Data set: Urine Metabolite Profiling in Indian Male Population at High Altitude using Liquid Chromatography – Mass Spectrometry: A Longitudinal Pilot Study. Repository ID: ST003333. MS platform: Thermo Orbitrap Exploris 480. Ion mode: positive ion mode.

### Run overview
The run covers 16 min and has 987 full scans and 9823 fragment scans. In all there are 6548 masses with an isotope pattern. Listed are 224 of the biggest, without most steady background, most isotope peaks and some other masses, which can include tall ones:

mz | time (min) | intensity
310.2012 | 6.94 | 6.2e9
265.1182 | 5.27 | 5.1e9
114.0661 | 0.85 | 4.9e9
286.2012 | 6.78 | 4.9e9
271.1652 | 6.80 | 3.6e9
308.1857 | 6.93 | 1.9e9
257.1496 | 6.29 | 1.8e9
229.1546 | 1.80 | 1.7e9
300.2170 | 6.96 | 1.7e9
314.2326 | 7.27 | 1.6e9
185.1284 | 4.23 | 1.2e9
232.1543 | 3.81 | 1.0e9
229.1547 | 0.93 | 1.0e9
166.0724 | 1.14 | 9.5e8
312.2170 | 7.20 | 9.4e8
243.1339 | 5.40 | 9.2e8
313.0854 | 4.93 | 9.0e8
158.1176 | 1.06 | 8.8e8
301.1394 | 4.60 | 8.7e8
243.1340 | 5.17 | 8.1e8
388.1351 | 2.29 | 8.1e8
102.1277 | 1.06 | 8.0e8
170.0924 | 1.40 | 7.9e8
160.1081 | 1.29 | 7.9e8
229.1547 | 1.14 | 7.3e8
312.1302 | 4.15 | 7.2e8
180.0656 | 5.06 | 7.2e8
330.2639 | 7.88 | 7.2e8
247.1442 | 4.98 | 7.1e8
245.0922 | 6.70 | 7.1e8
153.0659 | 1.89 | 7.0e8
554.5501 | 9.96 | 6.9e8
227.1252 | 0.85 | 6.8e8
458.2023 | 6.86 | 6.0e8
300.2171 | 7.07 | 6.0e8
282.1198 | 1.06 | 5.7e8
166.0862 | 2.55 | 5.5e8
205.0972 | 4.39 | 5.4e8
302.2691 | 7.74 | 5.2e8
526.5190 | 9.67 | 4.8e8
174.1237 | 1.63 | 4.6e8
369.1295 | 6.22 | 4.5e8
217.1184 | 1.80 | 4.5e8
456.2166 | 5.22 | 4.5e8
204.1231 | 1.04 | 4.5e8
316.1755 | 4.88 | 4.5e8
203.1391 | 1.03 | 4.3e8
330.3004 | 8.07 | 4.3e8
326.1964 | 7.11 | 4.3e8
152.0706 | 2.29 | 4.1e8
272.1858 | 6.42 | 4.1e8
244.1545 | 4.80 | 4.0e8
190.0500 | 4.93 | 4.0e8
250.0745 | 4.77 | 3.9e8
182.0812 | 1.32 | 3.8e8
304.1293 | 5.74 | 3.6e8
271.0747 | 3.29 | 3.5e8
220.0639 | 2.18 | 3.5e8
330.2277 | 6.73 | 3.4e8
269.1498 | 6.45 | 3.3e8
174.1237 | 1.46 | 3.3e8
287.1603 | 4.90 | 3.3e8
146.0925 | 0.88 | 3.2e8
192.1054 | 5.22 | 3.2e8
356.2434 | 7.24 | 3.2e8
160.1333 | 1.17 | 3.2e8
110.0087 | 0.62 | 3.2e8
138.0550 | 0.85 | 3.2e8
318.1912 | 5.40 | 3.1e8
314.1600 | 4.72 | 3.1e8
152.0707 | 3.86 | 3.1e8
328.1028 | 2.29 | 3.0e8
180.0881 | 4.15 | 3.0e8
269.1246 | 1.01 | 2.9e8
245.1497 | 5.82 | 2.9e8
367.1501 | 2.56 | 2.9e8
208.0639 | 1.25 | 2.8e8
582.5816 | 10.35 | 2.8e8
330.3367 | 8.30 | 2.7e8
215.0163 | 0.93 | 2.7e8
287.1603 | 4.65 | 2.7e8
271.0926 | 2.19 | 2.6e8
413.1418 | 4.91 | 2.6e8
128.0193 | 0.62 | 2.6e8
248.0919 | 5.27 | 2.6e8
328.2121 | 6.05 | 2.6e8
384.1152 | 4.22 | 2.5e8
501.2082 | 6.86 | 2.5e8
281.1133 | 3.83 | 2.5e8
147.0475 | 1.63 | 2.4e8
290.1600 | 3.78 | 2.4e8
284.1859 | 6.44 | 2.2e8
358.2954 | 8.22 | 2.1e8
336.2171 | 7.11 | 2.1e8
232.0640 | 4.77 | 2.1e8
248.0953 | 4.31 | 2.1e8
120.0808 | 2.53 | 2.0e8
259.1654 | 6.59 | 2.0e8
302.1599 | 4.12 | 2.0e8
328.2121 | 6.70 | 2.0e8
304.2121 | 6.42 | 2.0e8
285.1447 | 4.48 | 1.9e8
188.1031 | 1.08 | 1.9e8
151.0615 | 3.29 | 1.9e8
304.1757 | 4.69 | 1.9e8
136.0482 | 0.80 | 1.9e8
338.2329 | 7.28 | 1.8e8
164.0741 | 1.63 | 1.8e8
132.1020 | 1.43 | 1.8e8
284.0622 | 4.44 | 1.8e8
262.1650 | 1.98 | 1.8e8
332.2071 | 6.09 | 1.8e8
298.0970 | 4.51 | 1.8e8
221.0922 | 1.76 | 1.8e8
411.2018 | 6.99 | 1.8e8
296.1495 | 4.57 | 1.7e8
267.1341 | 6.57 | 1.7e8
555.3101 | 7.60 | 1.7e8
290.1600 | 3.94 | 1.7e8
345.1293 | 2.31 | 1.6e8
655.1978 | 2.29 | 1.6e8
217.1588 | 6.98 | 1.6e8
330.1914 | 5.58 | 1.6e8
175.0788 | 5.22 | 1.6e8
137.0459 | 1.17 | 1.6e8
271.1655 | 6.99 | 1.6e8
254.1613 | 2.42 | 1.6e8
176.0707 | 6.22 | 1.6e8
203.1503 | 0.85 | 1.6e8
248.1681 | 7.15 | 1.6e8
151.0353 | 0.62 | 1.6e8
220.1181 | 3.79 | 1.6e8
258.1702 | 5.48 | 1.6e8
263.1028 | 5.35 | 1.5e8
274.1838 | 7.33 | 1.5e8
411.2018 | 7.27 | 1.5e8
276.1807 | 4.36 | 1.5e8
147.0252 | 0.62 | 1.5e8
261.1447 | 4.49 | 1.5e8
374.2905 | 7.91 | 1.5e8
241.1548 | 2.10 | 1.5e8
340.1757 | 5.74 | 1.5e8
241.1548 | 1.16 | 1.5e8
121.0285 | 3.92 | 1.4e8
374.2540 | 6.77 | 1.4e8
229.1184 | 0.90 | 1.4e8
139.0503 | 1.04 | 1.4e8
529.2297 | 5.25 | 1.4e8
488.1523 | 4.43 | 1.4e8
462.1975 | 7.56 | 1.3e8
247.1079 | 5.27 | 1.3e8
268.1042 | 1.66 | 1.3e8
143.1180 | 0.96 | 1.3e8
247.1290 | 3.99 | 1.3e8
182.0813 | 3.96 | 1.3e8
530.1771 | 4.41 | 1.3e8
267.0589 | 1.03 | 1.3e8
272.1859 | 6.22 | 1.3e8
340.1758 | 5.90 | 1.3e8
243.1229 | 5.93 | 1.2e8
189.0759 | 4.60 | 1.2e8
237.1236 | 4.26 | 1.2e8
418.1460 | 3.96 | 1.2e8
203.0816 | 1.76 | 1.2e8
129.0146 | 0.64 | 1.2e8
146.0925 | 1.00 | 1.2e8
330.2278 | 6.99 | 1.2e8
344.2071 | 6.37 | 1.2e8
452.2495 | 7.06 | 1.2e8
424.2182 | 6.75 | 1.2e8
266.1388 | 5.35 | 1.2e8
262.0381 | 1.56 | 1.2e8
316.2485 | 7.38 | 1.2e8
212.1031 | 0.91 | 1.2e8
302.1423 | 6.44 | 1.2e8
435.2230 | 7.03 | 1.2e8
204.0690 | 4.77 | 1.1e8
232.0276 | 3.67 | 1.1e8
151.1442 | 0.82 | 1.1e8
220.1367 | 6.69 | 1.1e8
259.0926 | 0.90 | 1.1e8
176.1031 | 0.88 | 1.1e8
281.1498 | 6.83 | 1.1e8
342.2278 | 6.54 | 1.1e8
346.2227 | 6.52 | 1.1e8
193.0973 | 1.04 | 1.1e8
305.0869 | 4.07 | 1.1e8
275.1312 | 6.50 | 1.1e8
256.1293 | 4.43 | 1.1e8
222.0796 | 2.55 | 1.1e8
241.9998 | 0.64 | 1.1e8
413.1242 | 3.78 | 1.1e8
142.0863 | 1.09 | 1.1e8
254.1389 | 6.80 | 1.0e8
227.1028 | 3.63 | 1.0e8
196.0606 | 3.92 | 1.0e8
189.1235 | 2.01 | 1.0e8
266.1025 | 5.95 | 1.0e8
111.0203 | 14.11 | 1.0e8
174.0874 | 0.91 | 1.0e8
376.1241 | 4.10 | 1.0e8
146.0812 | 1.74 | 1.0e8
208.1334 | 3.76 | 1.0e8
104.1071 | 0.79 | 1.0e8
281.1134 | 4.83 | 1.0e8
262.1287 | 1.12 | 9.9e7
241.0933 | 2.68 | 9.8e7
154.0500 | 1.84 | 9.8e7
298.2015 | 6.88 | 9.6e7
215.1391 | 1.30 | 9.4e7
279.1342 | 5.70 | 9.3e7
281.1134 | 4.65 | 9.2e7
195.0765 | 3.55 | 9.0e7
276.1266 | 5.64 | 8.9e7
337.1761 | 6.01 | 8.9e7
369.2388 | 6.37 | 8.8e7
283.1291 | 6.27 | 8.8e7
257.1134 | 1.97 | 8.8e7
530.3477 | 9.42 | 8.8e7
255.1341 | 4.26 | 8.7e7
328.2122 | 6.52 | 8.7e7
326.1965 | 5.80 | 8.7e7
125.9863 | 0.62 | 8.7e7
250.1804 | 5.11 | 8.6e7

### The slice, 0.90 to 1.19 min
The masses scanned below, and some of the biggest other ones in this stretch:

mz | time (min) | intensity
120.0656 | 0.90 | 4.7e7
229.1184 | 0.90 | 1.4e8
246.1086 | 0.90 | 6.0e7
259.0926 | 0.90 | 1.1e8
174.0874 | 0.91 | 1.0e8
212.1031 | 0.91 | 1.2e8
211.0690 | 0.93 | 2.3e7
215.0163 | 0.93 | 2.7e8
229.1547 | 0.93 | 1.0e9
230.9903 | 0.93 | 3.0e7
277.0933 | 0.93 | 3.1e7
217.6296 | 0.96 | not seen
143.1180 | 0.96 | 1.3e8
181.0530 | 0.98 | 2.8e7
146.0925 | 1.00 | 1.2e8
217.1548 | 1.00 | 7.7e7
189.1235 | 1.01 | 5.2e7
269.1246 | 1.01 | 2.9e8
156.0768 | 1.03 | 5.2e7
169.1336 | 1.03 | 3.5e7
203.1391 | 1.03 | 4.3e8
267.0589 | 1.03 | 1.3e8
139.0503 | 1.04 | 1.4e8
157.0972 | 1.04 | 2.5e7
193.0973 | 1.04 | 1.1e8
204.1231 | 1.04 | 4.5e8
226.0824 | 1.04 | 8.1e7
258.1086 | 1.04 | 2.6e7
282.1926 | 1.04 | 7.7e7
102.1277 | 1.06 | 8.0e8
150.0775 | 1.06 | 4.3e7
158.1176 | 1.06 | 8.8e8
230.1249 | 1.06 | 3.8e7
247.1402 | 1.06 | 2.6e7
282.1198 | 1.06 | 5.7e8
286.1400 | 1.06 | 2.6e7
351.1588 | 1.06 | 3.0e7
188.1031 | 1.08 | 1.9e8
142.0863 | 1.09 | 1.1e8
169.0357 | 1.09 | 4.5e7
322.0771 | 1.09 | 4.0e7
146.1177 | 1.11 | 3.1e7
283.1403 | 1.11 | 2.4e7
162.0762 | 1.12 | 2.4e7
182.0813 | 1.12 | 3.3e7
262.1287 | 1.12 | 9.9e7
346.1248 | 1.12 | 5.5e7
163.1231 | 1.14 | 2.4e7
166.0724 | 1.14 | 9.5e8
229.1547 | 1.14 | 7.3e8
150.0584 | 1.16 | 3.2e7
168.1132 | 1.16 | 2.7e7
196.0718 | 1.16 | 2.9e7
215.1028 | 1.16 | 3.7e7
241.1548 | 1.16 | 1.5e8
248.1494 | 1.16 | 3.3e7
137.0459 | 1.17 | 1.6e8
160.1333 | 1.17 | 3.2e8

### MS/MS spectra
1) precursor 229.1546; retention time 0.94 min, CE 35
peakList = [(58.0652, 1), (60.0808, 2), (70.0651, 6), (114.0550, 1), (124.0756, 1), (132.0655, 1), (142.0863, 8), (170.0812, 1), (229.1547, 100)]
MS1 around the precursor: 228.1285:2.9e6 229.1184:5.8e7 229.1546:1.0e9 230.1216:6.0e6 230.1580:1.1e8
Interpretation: [M]+ of C11H21N2O3, probably Tmap, CC(C(=O)N1CCCC1C(=O)[O-])[N+](C)(C)C. Class: Carboxylic acids and derivatives.
Possible structures for C11H20N2O3 [M]+ (probability):
- Tmap, CC(C(=O)N1CCCC1C(=O)[O-])[N+](C)(C)C, p=0.70
- something else, p=0.30

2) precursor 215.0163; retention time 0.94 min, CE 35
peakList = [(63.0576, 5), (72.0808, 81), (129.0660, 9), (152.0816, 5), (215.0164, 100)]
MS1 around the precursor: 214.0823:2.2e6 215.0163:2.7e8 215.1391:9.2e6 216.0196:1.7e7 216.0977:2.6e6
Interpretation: Composition C6H8NaO7+; not identified further. A better scan would help confirm this.

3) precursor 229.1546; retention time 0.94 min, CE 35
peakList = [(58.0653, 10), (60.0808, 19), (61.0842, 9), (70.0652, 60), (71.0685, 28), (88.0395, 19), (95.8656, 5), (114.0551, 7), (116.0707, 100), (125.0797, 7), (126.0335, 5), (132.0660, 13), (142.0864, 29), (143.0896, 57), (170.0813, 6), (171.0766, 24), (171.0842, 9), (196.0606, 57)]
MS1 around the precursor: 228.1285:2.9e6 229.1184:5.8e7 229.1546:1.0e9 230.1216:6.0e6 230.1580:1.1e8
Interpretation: Tentatively Tmap, CC(C(=O)N1CCCC1C(=O)[O-])[N+](C)(C)C (C11H21N2O3, [M]+). Class: Carboxylic acids and derivatives. A better scan would help confirm this.
Possible structures for C11H20N2O3 [M]+ (probability):
- Tmap, CC(C(=O)N1CCCC1C(=O)[O-])[N+](C)(C)C, p=0.65
- something else, p=0.35

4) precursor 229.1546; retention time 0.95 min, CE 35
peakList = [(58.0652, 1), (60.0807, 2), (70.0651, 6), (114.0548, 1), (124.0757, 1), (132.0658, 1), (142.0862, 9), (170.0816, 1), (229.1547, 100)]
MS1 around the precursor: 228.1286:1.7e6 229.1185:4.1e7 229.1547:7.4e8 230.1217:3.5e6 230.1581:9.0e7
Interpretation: [M]+ of C11H21N2O3, probably Tmap, CC(C(=O)N1CCCC1C(=O)[O-])[N+](C)(C)C. Class: Carboxylic acids and derivatives.
Possible structures for C11H20N2O3 [M]+ (probability):
- Tmap, CC(C(=O)N1CCCC1C(=O)[O-])[N+](C)(C)C, p=0.71
- something else, p=0.29

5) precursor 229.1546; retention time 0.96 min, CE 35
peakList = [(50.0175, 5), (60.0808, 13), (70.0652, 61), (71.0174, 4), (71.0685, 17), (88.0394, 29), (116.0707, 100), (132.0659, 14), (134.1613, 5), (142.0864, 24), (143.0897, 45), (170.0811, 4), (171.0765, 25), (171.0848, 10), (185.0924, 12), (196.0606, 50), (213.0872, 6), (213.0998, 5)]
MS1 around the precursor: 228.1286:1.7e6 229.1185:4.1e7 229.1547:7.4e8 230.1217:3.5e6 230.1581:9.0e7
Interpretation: Tentatively Tmap, CC(C(=O)N1CCCC1C(=O)[O-])[N+](C)(C)C (C11H21N2O3, [M]+). Class: Carboxylic acids and derivatives. A better scan would help confirm this.
Possible structures for C11H20N2O3 [M]+ (probability):
- Tmap, CC(C(=O)N1CCCC1C(=O)[O-])[N+](C)(C)C, p=0.65
- something else, p=0.35

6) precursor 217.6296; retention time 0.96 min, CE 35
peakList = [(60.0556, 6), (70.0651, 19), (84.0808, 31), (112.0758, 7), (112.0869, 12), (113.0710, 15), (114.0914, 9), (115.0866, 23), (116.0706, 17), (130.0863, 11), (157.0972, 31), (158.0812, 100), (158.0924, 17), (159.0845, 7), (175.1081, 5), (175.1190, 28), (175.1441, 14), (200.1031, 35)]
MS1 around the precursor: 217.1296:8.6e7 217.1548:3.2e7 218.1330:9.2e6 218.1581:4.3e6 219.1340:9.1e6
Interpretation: No annotation.

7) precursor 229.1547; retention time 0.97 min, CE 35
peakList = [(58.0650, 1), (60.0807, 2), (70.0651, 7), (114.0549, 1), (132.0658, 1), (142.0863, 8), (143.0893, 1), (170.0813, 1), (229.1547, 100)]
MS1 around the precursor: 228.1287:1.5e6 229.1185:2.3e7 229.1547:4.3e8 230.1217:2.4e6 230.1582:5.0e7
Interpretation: [M]+ of C11H21N2O3, probably Tmap, CC(C(=O)N1CCCC1C(=O)[O-])[N+](C)(C)C. Class: Carboxylic acids and derivatives.
Possible structures for C11H20N2O3 [M]+ (probability):
- Tmap, CC(C(=O)N1CCCC1C(=O)[O-])[N+](C)(C)C, p=0.70
- something else, p=0.30

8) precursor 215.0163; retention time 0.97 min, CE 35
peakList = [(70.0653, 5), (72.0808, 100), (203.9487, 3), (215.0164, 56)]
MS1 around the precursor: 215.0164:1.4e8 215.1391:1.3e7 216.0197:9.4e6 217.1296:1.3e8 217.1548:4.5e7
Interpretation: Composition C6H8NaO7+; not identified further. A better scan would help confirm this. Much of the strong signal is not assigned to this ion.

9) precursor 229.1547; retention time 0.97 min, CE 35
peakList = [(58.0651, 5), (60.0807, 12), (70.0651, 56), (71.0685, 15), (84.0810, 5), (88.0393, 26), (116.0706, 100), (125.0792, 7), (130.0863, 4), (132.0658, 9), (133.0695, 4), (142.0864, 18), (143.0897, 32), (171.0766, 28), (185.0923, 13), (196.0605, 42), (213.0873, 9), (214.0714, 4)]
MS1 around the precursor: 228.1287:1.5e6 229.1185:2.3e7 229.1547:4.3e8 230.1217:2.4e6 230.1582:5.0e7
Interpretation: Tentatively Tmap, CC(C(=O)N1CCCC1C(=O)[O-])[N+](C)(C)C (C11H21N2O3, [M]+). Class: Carboxylic acids and derivatives. A better scan would help confirm this.
Possible structures for C11H20N2O3 [M]+ (probability):
- Tmap, CC(C(=O)N1CCCC1C(=O)[O-])[N+](C)(C)C, p=0.65
- something else, p=0.35

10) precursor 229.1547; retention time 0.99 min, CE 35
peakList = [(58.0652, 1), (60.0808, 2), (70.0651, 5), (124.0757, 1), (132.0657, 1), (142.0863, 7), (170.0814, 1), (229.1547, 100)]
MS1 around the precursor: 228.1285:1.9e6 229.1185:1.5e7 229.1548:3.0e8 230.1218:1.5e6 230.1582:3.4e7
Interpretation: Assigned product ions: 142.0863 C7H12NO2+, 70.0651 C4H8N+. [M]+ of C11H21N2O3, probably Tmap, CC(C(=O)N1CCCC1C(=O)[O-])[N+](C)(C)C. Class: Carboxylic acids and derivatives.
Possible structures for C11H20N2O3 [M]+ (probability):
- Tmap, CC(C(=O)N1CCCC1C(=O)[O-])[N+](C)(C)C, p=0.70
- something else, p=0.30

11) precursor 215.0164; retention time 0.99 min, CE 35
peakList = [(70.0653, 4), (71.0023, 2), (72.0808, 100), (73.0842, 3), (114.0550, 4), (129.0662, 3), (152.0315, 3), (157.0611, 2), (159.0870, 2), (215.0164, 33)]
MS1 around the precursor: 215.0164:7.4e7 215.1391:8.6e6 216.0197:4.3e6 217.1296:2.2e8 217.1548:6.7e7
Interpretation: Composition C6H8NaO7+; not identified further. A better scan would help confirm this. Much of the strong signal is not assigned to this ion.

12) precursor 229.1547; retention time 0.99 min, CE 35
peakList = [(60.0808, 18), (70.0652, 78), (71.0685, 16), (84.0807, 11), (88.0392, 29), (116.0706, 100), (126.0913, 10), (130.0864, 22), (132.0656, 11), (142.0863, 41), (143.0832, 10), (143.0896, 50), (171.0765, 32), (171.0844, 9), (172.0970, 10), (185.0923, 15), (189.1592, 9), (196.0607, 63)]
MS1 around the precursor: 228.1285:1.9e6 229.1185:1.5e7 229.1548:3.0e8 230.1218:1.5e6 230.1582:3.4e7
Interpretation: Tentatively Tmap, CC(C(=O)N1CCCC1C(=O)[O-])[N+](C)(C)C (C11H21N2O3, [M]+). Class: Carboxylic acids and derivatives. A better scan would help confirm this.
Possible structures for C11H20N2O3 [M]+ (probability):
- Tmap, CC(C(=O)N1CCCC1C(=O)[O-])[N+](C)(C)C, p=0.65
- something else, p=0.35

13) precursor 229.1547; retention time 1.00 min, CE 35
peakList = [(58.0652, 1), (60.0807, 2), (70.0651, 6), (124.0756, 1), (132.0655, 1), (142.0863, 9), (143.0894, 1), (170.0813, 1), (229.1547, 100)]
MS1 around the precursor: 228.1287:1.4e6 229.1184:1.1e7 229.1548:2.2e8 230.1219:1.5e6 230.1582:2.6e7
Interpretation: [M]+ of C11H21N2O3, probably Tmap, CC(C(=O)N1CCCC1C(=O)[O-])[N+](C)(C)C. Class: Carboxylic acids and derivatives.
Possible structures for C11H20N2O3 [M]+ (probability):
- Tmap, CC(C(=O)N1CCCC1C(=O)[O-])[N+](C)(C)C, p=0.70
- something else, p=0.30

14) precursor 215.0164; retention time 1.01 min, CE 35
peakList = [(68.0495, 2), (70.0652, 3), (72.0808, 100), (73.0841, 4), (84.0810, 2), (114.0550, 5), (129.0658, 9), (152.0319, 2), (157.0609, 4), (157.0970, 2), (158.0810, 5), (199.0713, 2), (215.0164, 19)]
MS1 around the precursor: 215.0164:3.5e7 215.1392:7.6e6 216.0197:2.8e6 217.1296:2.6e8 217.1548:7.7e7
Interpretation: Composition C6H8NaO7+; not identified further. A better scan would help confirm this. Much of the strong signal is not assigned to this ion.

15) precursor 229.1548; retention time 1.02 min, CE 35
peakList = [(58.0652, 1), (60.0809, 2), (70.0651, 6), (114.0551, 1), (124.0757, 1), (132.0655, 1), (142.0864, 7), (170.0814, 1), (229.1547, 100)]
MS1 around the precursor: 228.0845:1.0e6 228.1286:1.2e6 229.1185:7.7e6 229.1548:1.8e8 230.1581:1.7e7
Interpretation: [M]+ of C11H21N2O3, probably Tmap, CC(C(=O)N1CCCC1C(=O)[O-])[N+](C)(C)C. Class: Carboxylic acids and derivatives.
Possible structures for C11H20N2O3 [M]+ (probability):
- Tmap, CC(C(=O)N1CCCC1C(=O)[O-])[N+](C)(C)C, p=0.71
- something else, p=0.29

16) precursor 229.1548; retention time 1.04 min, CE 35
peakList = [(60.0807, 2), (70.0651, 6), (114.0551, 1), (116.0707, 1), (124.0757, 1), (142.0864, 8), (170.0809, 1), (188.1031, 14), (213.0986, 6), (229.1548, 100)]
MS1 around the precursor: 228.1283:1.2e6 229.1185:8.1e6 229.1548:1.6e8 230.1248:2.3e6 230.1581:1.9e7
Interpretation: Composition C11H21N2O3+; not identified further. A better scan would help confirm this.

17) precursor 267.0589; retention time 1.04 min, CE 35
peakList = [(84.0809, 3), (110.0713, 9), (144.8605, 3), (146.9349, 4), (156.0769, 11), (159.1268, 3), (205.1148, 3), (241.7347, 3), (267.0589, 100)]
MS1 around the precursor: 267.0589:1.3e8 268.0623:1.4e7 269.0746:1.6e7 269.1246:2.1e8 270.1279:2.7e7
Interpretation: By mass alone: 84.0809 C5H10N+. Possible markers: 84.0809 (lysine or pipecolate immonium).

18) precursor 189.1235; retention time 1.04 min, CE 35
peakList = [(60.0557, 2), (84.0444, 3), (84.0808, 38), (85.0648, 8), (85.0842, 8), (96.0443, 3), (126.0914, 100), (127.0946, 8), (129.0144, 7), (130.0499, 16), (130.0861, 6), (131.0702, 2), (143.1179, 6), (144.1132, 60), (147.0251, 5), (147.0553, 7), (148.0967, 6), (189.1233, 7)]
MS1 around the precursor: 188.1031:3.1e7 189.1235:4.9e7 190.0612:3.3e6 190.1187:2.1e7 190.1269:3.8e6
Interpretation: Ion C8H17N2O3+, likely [M+H]+ of C8H16N2O3; structure open. Class: Carboxylic acids and derivatives.
Possible structures for C8H16N2O3 [M+H]+ (probability):
- N-alpha-acetyllysine, CC(=O)NC(CCCCN)C(=O)O, p=0.16
- something else, p=0.84

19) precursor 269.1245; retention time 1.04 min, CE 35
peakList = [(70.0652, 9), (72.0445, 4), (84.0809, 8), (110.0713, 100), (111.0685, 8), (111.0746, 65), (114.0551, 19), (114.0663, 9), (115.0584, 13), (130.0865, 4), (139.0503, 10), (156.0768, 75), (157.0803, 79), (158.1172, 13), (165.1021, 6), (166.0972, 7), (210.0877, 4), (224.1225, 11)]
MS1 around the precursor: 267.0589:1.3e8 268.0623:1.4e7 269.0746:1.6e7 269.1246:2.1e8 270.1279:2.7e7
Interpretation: [M+H]+ of C11H16N4O4; a weak lead is N-Acetyl-L-carnosine, CC(=O)NCCC(=O)NC(Cc1cnc[nH]1)C(=O)O or something close to it.
Possible structures for C11H16N4O4 [M+H]+ (probability):
- N-Acetyl-L-carnosine, CC(=O)NCCC(=O)NC(Cc1cnc[nH]1)C(=O)O, p=0.47
- something else, p=0.53

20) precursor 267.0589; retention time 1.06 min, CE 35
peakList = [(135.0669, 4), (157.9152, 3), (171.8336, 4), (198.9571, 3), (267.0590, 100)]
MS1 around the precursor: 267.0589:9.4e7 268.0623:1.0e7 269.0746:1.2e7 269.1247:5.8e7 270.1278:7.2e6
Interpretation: Reads as inorganic or metal-containing ion.

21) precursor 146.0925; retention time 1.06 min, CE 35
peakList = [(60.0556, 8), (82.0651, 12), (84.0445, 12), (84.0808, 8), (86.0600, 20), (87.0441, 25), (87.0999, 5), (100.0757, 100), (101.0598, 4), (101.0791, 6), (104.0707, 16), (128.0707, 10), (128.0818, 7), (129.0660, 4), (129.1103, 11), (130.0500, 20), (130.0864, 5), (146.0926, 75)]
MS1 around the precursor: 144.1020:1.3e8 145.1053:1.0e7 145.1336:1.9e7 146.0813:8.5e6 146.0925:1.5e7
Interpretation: Ion C5H12N3O2+, likely [M+H]+ of C5H11N3O2; structure open.

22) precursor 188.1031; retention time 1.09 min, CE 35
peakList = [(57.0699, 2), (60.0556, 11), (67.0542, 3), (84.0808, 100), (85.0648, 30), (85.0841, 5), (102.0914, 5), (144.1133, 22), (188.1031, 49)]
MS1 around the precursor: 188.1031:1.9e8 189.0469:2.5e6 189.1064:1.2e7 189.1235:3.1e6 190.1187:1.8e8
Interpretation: Fragments: 144.1133 C6H14N3O+, 102.0914 C5H12NO+, 85.0648 C5H9O+, 84.0808 C5H10N+. Composition C7H14N3O3+; not identified further.

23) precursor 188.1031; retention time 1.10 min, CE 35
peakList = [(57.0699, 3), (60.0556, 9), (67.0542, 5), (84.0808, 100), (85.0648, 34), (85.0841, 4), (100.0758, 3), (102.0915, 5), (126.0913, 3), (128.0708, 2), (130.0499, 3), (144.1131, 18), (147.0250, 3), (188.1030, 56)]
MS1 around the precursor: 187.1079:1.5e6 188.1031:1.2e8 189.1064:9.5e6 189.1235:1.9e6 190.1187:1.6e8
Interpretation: Ion C7H14N3O3+, likely [M+H]+ of C7H13N3O3; structure open.
Possible structures for C7H13N3O3 [M+H]+ (probability):
- 6-(diaminomethylideneamino)-2-oxohexanoic acid, NC(N)=NCCCCC(=O)C(=O)O, p=0.37
- 5-guanidino-3-methyl-2-oxopentanoic acid, CC(CCNC(=N)N)C(=O)C(=O)O, p=0.10
- something else, p=0.53

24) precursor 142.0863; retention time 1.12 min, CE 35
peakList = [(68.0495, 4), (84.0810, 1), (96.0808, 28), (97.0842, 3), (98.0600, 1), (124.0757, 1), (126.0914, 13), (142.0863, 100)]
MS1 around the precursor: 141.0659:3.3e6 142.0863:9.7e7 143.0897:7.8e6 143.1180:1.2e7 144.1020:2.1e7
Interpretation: Fragments: 96.0808 C6H10N+, 68.0495 C4H6N+. Composition C7H12NO2+; not identified further. Class: Carboxylic acids and derivatives.

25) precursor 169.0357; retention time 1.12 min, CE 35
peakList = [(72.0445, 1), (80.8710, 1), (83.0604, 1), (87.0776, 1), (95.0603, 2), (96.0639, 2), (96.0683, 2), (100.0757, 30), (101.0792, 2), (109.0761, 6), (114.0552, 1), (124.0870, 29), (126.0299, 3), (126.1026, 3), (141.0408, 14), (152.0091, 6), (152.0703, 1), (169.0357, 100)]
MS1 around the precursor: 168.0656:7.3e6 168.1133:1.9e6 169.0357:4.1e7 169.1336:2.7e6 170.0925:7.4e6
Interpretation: Best ion formula, uncertain: C5H5N4O3+. The call may need more than this one scan.

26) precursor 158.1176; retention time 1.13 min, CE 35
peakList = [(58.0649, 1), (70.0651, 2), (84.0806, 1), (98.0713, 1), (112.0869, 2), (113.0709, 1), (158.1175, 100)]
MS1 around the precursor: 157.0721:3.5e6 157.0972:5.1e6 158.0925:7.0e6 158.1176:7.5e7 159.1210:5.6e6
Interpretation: Fragment formulas: 84.0806 C5H10N+, 70.0651 C4H8N+, 58.0649 C3H8N+. Best ion formula, uncertain: C8H16NO2+.

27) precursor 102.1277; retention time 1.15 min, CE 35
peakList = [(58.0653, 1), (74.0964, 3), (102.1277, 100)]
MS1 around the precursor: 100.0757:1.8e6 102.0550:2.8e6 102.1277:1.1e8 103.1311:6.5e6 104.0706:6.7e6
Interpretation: Peaks explained: 74.0964 C4H12N+, 58.0653 C3H8N+. Ion C6H16N+, likely [M+H]+ of C6H15N; structure open. Class: Organonitrogen compounds.
Possible structures for C6H15N [M+H]+ (probability):
- Triethylamine, CCN(CC)CC, p=0.45
- something else, p=0.55

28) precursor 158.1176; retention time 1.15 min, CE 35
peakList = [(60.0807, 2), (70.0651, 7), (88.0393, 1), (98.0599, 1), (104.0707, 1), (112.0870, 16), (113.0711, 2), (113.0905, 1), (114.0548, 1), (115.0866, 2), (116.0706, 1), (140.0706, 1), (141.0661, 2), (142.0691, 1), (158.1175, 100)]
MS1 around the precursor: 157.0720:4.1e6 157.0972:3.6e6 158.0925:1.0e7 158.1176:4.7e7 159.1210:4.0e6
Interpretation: Ion C8H16NO2+, likely [M+H]+ of C8H15NO2; structure open.

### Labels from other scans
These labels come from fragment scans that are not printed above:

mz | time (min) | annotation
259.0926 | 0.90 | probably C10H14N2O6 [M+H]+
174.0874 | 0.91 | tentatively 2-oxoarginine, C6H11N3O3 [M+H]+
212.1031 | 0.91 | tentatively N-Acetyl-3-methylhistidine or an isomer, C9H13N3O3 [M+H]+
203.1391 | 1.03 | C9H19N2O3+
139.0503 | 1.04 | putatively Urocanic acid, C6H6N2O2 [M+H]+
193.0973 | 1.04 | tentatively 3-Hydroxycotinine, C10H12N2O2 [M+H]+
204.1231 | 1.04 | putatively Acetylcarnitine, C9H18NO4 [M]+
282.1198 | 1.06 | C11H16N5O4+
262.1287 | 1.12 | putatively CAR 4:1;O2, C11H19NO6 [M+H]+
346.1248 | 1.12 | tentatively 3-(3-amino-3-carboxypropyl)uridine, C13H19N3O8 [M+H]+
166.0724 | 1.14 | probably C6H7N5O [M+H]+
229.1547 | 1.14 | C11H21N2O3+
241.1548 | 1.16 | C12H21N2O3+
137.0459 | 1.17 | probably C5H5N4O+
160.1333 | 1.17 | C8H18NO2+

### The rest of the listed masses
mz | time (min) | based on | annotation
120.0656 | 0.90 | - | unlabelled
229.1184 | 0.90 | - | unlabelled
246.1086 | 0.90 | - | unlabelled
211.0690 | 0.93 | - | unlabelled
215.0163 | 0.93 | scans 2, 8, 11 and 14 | probably C6H8NaO7+
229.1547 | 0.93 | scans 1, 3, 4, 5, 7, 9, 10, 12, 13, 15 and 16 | likely Tmap, C11H21N2O3 [M]+
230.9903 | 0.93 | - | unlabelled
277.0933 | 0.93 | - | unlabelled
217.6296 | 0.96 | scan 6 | unlabelled
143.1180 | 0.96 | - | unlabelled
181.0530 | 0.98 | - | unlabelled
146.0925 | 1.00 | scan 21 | probably C5H11N3O2 [M+H]+
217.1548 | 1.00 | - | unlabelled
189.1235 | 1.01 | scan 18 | probably C8H16N2O3 [M+H]+
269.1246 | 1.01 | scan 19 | tentatively N-Acetyl-L-carnosine or an isomer, C11H16N4O4 [M+H]+
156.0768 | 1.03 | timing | probably [M+NH4]+ of the molecule that gives 139.0503 (putatively Urocanic acid)
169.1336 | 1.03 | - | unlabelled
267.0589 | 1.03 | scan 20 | probably an inorganic or metal-containing ion
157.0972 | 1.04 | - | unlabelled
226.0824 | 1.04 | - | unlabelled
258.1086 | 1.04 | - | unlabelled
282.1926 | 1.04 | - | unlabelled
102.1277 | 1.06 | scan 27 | probably C6H15N [M+H]+
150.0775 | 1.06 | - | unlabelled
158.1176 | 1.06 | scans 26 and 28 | probably C8H15NO2 [M+H]+
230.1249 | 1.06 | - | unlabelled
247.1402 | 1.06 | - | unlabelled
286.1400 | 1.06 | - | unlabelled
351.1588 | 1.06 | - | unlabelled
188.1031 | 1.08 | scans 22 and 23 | probably C7H13N3O3 [M+H]+
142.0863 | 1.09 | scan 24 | C7H12NO2+
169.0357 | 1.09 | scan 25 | tentatively C5H5N4O3+
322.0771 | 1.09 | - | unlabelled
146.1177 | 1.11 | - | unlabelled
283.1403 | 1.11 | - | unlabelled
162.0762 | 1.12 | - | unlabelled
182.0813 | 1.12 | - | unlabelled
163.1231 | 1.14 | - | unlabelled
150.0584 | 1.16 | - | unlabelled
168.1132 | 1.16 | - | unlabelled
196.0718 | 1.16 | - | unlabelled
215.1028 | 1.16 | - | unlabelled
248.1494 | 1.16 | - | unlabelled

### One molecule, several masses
- At 1.04 min, 2 masses probably come from one molecule, putatively Urocanic acid (C6H6N2O2): 139.0503 [M+H]+ and 156.0768 [M+NH4]+.